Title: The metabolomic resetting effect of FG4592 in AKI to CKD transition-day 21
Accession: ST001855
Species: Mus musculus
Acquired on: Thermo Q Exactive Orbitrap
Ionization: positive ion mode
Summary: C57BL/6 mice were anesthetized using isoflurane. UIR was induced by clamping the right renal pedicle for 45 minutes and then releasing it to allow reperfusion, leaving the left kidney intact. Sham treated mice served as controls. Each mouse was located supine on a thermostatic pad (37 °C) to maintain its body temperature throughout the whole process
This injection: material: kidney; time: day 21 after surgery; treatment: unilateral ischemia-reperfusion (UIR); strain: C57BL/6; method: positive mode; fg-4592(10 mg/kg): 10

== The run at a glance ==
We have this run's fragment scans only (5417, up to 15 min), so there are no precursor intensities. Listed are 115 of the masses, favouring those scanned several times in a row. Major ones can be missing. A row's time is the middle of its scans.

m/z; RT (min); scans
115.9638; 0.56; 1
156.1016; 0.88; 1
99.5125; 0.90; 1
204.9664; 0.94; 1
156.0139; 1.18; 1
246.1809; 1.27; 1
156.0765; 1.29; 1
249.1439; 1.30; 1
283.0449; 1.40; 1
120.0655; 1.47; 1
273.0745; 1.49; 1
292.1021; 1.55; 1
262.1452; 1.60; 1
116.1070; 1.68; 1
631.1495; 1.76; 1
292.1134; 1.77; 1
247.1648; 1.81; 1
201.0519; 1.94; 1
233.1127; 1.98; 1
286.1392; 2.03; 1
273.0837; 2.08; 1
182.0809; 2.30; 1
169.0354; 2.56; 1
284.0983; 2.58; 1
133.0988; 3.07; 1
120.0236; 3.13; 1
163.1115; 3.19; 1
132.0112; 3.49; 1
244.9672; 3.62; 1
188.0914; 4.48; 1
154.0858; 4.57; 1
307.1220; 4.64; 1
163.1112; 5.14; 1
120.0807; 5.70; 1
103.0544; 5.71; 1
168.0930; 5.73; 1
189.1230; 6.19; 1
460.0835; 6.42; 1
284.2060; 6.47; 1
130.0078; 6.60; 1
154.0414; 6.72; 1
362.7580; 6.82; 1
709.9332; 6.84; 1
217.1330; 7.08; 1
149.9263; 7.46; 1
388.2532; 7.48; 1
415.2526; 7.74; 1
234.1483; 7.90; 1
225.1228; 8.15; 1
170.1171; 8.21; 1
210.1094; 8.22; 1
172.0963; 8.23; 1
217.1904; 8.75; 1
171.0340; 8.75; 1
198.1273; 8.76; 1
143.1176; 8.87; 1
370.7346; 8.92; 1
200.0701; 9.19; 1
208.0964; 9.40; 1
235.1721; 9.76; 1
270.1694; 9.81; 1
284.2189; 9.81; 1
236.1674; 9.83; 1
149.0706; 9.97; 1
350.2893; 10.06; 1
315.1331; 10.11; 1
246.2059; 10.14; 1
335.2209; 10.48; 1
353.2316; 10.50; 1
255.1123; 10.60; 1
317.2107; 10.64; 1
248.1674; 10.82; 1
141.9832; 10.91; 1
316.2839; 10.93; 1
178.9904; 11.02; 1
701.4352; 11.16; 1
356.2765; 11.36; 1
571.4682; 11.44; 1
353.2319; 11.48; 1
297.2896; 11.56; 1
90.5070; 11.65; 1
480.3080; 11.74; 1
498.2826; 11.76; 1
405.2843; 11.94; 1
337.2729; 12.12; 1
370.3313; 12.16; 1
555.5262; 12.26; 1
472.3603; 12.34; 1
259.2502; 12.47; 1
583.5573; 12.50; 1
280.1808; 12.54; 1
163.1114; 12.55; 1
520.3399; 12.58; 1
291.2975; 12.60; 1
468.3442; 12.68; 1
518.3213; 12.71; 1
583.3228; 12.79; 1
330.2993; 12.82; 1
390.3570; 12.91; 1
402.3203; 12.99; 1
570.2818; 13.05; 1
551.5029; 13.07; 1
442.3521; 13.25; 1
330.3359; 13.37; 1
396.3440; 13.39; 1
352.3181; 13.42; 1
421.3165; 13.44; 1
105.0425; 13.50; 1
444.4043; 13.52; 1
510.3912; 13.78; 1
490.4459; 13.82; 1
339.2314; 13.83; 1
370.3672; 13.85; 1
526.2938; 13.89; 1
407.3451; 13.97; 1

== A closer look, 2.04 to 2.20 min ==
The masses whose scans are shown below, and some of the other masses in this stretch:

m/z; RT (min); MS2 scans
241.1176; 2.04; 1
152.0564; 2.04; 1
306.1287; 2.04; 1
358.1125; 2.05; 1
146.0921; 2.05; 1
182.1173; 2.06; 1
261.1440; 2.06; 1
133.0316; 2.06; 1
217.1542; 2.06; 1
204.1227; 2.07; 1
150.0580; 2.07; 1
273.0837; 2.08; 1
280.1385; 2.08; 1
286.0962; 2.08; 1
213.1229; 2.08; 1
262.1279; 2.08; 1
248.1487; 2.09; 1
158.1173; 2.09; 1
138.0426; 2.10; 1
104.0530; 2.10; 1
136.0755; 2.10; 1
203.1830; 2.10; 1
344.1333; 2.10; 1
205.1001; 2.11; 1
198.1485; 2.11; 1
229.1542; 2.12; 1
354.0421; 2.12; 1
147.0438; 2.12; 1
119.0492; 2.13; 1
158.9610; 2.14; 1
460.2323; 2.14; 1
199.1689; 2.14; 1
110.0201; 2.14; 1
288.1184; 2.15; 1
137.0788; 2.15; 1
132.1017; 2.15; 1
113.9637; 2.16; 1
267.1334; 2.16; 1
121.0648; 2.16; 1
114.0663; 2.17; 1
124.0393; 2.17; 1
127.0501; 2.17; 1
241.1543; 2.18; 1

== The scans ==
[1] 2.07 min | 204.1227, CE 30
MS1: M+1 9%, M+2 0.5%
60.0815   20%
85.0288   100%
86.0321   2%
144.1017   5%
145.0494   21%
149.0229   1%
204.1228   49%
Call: The ion is C9H18NO4+. Confidence 1.00. Class: Carboxylic acids and derivatives.
Assigned peaks: 60.0815 = C3H10N+; 85.0288 = C4H5O2+; 144.1017 = C7H14NO2+; 145.0494 = C6H9O4+; 204.1228 = C9H18NO4+ (precursor)

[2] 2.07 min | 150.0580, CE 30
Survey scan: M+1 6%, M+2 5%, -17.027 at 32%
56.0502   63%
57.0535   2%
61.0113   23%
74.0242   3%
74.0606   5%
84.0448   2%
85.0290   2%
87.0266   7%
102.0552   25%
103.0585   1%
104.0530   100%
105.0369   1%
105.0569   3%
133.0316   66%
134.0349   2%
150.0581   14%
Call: [M+H]+, C5H11NO2S, CSCCC(N)C(=O)O, Methionine [level 2].
Assigned peaks: 56.0502 = C3H6N+; 61.0113 = C2H5S+; 74.0242 = C2H4NO2+; 74.0606 = C3H8NO+; 84.0448 = C4H6NO+; 85.0290 = C4H5O2+; 87.0266 = C4H7S+; 102.0552 = C4H8NO2+; 104.0530 = C4H10NS+; 105.0369 = C4H9OS+; 133.0316 = C5H9O2S+; 150.0581 = C5H12NO2S+ (precursor)

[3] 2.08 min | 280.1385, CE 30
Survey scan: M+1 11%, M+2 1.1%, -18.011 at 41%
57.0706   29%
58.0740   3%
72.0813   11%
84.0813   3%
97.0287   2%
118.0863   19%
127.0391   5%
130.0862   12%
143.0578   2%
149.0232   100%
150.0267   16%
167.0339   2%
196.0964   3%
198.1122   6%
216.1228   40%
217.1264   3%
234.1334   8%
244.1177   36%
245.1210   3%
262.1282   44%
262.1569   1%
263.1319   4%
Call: C11H22NO7+; most likely C11H21NO7 as [M+H]+. No structure assigned. Confidence 0.98.
Assigned peaks: 57.0706 = C4H9+; 72.0813 = C4H10N+; 118.0863 = C5H12NO2+; 127.0391 = C6H7O3+; 130.0862 = C6H12NO2+; 149.0232 = C8H5O3+; 198.1122 = C10H16NO3+; 216.1228 = C10H18NO4+; 234.1334 = C10H20NO5+; 244.1177 = C11H18NO5+; 262.1282 = C11H20NO6+

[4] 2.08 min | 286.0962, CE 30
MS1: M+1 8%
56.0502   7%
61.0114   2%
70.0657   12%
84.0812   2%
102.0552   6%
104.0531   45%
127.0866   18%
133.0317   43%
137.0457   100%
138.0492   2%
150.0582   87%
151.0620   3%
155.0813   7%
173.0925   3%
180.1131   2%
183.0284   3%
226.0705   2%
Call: Tentative formulas, best first: C10H16N5O3S+, score 0.68. Top candidate: [M+H]+ of C10H15N5O3S. If C10H16N5O3S+: assigned ions: 155.0813 C7H11N2O2+, 150.0582 C5H12NO2S+, 137.0457 C5H5N4O+, 133.0317 C5H9O2S+, 127.0866 C6H11N2O+, 104.0531 C4H10NS+, 102.0552 C4H8NO2+, 70.0657 C4H8N+, 56.0502 C3H6N+. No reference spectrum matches.

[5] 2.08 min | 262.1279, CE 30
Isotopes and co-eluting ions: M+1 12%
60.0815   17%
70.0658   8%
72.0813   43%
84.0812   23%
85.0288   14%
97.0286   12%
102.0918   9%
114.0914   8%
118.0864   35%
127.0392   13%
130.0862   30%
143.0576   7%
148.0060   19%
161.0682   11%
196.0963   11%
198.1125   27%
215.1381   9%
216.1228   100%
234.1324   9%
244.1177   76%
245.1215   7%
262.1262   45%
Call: Appears at about the same time as scan 3, and the two masses fit one molecule, C11H21NO7, as [M+H]+ there and [M+H-H2O]+ here. So this ion is probably C11H20NO6+.
Assigned peaks: 60.0815 = C3H10N+; 70.0658 = C4H8N+; 72.0813 = C4H10N+; 84.0812 = C5H10N+; 85.0288 = C4H5O2+; 97.0286 = C5H5O2+; 102.0918 = C5H12NO+; 114.0914 = C6H12NO+; 118.0864 = C5H12NO2+; 127.0392 = C6H7O3+; 130.0862 = C6H12NO2+; 196.0963 = C10H14NO3+; 198.1125 = C10H16NO3+; 216.1228 = C10H18NO4+; 244.1177 = C11H18NO5+; 262.1262 = C11H20NO6+ (precursor)

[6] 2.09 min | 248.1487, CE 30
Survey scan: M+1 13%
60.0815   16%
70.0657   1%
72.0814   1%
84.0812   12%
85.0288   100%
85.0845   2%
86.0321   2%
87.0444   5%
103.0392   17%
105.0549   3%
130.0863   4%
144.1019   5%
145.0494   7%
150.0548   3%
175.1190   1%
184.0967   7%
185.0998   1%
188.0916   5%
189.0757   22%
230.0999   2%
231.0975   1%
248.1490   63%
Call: Fragments are those of a acylcarnitine. Mass fits CAR 4:0;O, C11H21NO5, as [M+H]+.
Assigned peaks: 60.0815 = C3H10N+; 84.0812 = C5H10N+; 85.0288 = C4H5O2+; 87.0444 = C4H7O2+; 103.0392 = C4H7O3+; 144.1019 = C7H14NO2+; 145.0494 = C6H9O4+; 184.0967 = C9H14NO3+; 188.0916 = C8H14NO4+; 189.0757 = C8H13O5+; 248.1490 = C11H22NO5+ (precursor)

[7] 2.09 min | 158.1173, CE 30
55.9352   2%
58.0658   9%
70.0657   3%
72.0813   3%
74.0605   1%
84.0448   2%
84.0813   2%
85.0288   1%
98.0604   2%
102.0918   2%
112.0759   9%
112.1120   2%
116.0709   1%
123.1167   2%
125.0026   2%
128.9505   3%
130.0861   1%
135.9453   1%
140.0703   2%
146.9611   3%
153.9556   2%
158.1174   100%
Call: The ion is C8H16NO2+. Confidence 0.97.
Assigned peaks: 58.0658 = C3H8N+; 70.0657 = C4H8N+; 72.0813 = C4H10N+; 74.0605 = C3H8NO+; 84.0448 = C4H6NO+; 84.0813 = C5H10N+; 85.0288 = C4H5O2+; 98.0604 = C5H8NO+; 102.0918 = C5H12NO+; 112.0759 = C6H10NO+; 112.1120 = C7H14N+; 116.0709 = C5H10NO2+; 130.0861 = C6H12NO2+; 158.1174 = C8H16NO2+ (precursor)

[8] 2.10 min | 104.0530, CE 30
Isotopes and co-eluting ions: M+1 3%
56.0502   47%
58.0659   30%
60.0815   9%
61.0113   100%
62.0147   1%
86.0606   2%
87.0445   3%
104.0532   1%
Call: The ion is C4H10NS+. May be an in-source fragment. Confidence 1.00.
Assigned peaks: 56.0502 = C3H6N+; 58.0659 = C3H8N+; 60.0815 = C3H10N+; 61.0113 = C2H5S+; 104.0532 = C4H10NS+ (precursor)

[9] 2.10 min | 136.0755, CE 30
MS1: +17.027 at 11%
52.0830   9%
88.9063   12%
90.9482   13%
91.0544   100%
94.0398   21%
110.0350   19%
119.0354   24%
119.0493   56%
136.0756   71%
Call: The ion is C8H10NO+. Confidence 1.00.
Assigned peaks: 91.0544 = C7H7+; 119.0493 = C8H7O+; 136.0756 = C8H10NO+ (precursor)

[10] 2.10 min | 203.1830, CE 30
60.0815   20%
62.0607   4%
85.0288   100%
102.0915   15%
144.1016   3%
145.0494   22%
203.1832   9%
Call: Likely 4-Hydroxy-1-(2-hydroxyethyl)-2,2,6,6-tetramethylpiperidine, CC1(C)CC(O)CC(C)(C)N1CCO (C11H23NO2, [M+H]+). What was isolated is the M+1 isotope of that ion. Confidence 0.72.

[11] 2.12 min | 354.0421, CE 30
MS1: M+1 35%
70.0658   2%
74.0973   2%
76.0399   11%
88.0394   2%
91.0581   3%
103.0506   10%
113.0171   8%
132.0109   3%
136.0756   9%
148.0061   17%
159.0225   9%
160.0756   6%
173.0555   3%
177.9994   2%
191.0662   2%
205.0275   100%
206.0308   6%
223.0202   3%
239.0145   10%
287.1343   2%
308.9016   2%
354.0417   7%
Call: By mass alone: 136.0756 C8H10NO+, 103.0506 C3H7N2O2+, 76.0399 C2H6NO2+. No formula scored well. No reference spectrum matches.

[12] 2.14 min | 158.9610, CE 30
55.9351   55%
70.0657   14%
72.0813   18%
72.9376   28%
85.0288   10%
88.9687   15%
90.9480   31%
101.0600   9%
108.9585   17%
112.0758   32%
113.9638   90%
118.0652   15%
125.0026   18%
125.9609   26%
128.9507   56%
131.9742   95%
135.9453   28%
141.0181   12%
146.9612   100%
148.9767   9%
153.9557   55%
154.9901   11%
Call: Likely inorganic or metal-containing ion. Confidence 0.80.

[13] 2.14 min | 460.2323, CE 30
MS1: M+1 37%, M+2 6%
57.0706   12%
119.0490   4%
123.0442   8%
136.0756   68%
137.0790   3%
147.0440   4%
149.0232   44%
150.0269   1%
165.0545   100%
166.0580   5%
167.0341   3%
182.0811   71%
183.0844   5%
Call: Tentative formulas, best first: C25H34NO7+, score 0.82. If C25H34NO7+: fragment formulas: 182.0811 C9H12NO3+, 165.0545 C9H9O3+, 149.0232 C8H5O3+, 123.0442 C7H7O2+, 119.0490 C8H7O+, 57.0706 C4H9+. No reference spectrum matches.

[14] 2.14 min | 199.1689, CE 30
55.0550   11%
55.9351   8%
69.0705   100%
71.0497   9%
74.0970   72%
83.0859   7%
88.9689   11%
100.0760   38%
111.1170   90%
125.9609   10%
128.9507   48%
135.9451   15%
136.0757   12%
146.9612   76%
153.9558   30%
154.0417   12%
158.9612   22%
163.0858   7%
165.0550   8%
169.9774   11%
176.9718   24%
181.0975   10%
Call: The ion is C12H23O2+. Much of the strong signal is not assigned to this ion. The spectrum may be mixed.

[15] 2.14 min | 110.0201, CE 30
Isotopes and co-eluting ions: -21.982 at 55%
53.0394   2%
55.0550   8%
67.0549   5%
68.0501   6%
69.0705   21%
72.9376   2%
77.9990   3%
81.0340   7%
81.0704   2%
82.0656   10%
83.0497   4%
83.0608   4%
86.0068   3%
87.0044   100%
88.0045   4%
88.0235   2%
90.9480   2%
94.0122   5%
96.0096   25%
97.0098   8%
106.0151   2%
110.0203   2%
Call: No formula scored well. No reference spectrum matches.

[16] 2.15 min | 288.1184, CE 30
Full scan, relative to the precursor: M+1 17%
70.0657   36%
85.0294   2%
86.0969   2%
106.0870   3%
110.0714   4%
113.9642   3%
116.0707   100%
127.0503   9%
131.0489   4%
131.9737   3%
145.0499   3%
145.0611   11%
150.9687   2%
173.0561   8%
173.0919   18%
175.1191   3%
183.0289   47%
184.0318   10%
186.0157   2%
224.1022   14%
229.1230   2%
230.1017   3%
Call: C11H18N3O6+; most likely C11H17N3O6 as [M+H]+. No structure assigned. Confidence 0.95.
Assigned peaks: 70.0657 = C4H8N+; 116.0707 = C5H10NO2+; 127.0503 = C5H7N2O2+; 131.0489 = C9H7O+; 145.0611 = C5H9N2O3+; 173.0561 = C6H9N2O4+; 173.0919 = C7H13N2O3+; 183.0289 = C8H7O5+
Candidates for C11H17N3O6 [M+H]+, with the chance of each: Asp-Gly-Pro, NC(CC(=O)O)C(=O)NCC(=O)N1CCCC1C(=O)O, p=0.27; NC(CC(=O)NCC(=O)N1CCCC1C(=O)O)C(=O)O (in silico), p=0.09; other, p=0.64

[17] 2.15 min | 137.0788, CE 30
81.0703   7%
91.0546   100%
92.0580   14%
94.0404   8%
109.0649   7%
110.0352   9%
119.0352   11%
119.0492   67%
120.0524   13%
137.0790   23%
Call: The ion is C8H10NO+. What was isolated is the M+1 isotope of that ion. Confidence 0.98. The spectrum may be mixed.

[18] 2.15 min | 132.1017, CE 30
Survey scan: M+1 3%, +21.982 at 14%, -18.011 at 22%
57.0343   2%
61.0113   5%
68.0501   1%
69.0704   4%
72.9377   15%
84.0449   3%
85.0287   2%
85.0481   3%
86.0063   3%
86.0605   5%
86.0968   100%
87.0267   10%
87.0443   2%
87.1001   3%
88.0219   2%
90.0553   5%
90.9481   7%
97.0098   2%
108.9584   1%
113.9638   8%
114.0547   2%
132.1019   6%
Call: [M+H]+ of C6H13NO2; a weak lead is Leucine, CC(C)CC(N)C(=O)O or something close to it. Confidence 0.59.
Assigned peaks: 86.0605 = C4H8NO+; 86.0968 = C5H12N+; 90.0553 = C3H8NO2+; 132.1019 = C6H14NO2+ (precursor)

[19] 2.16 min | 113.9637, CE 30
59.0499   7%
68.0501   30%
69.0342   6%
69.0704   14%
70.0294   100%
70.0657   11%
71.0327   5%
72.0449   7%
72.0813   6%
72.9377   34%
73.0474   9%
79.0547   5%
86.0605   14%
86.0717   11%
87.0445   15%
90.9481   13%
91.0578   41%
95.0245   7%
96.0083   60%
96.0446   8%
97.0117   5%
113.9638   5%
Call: No formula scored well. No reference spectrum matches. The spectrum may be mixed.

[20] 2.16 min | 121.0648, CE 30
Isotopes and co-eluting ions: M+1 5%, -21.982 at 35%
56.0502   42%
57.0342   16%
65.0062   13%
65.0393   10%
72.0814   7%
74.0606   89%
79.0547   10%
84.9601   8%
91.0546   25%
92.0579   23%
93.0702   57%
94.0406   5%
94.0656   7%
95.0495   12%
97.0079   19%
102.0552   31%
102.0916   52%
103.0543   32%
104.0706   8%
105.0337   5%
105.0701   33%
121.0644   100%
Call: Ion formula probably C8H9O+. This spectrum alone may not be enough to confirm it.

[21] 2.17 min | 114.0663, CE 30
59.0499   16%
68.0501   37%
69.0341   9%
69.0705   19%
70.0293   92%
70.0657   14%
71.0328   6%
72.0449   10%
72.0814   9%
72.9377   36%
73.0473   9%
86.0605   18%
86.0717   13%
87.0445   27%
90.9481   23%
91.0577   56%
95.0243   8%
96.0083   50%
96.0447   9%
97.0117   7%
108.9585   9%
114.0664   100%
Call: Ion formula probably C4H8N3O+. This spectrum alone may not be enough to confirm it. The spectrum may be mixed.

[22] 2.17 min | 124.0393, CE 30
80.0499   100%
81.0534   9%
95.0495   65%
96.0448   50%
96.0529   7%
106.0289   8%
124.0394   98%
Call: Likely nicotinic acid, O=C(O)c1cccnc1 (C6H5NO2, [M+H]+). Confidence 0.87. Class: Pyridines and derivatives. The spectrum may be mixed.
Assigned peaks: 80.0499 = C5H6N+; 96.0448 = C5H6NO+; 106.0289 = C6H4NO+; 124.0394 = C6H6NO2+ (precursor)
Candidates for C6H5NO2 [M+H]+, with the chance of each: nicotinic acid, O=C(O)c1cccnc1, p=0.87; other, p=0.13

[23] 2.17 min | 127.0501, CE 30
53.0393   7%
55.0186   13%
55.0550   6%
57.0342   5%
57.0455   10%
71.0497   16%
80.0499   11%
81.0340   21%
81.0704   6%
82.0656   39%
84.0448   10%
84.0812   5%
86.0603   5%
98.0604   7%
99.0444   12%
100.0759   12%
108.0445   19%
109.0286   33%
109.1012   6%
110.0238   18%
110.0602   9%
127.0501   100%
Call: The ion is C5H7N2O2+. May be an in-source fragment. The spectrum may be mixed.

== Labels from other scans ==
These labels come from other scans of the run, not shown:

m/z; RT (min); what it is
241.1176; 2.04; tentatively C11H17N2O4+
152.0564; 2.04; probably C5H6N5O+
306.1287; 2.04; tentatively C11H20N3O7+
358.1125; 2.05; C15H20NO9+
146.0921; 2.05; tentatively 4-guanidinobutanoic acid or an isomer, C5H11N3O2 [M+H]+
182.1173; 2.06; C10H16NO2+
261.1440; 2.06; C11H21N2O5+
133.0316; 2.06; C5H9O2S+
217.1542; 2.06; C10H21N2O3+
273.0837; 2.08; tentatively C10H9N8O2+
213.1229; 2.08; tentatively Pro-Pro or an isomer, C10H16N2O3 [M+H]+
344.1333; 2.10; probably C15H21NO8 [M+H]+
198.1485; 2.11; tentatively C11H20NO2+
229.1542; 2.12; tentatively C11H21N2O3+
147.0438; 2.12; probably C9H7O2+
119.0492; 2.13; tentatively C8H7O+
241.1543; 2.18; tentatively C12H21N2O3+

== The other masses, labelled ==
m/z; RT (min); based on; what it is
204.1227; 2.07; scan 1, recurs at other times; C9H18NO4+ (perhaps background, or a peak's tail)
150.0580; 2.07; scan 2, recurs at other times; putatively Methionine, C5H11NO2S [M+H]+ (perhaps background, or a peak's tail)
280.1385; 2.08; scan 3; probably C11H21NO7 [M+H]+
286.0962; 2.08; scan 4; unassigned
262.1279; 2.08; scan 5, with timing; probably [M+H-H2O]+ of the molecule that gives 280.1385 (C11H21NO7)
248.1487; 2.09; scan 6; CAR 4:0;O, C11H21NO5 [M+H]+
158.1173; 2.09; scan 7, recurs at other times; C8H16NO2+ (perhaps background, or a peak's tail)
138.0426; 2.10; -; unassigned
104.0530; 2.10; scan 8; C4H10NS+
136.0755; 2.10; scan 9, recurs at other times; C8H10NO+ (perhaps background, or a peak's tail)
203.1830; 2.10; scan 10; perhaps an isotope peak of C11H24NO2+
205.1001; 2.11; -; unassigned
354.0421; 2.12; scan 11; unassigned
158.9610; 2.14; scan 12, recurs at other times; probably an inorganic or metal-containing ion (perhaps background, or a peak's tail)
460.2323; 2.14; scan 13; unassigned
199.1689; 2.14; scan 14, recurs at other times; probably C12H23O2+ (the spectrum may be mixed) (perhaps background, or a peak's tail)
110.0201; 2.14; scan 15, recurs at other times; unassigned (perhaps background, or a peak's tail)
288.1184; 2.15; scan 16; probably C11H17N3O6 [M+H]+
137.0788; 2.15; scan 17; perhaps an isotope peak of C8H10NO+
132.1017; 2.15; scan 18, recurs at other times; tentatively Leucine or an isomer, C6H13NO2 [M+H]+ (perhaps background, or a peak's tail)
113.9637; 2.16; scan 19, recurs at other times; unassigned (perhaps background, or a peak's tail)
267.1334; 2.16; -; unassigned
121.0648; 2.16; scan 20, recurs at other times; tentatively C8H9O+ (perhaps background, or a peak's tail)
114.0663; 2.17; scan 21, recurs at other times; tentatively C4H8N3O+ (the spectrum may be mixed) (perhaps background, or a peak's tail)
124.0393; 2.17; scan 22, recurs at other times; likely nicotinic acid, C6H5NO2 [M+H]+ (the spectrum may be mixed) (perhaps background, or a peak's tail)
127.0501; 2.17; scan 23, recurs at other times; probably C5H7N2O2+ (the spectrum may be mixed) (perhaps background, or a peak's tail)

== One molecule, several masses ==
- At 2.08 min, 2 masses probably come from one molecule, C11H21NO7: 280.1385 [M+H]+ and 262.1279 [M+H-H2O]+.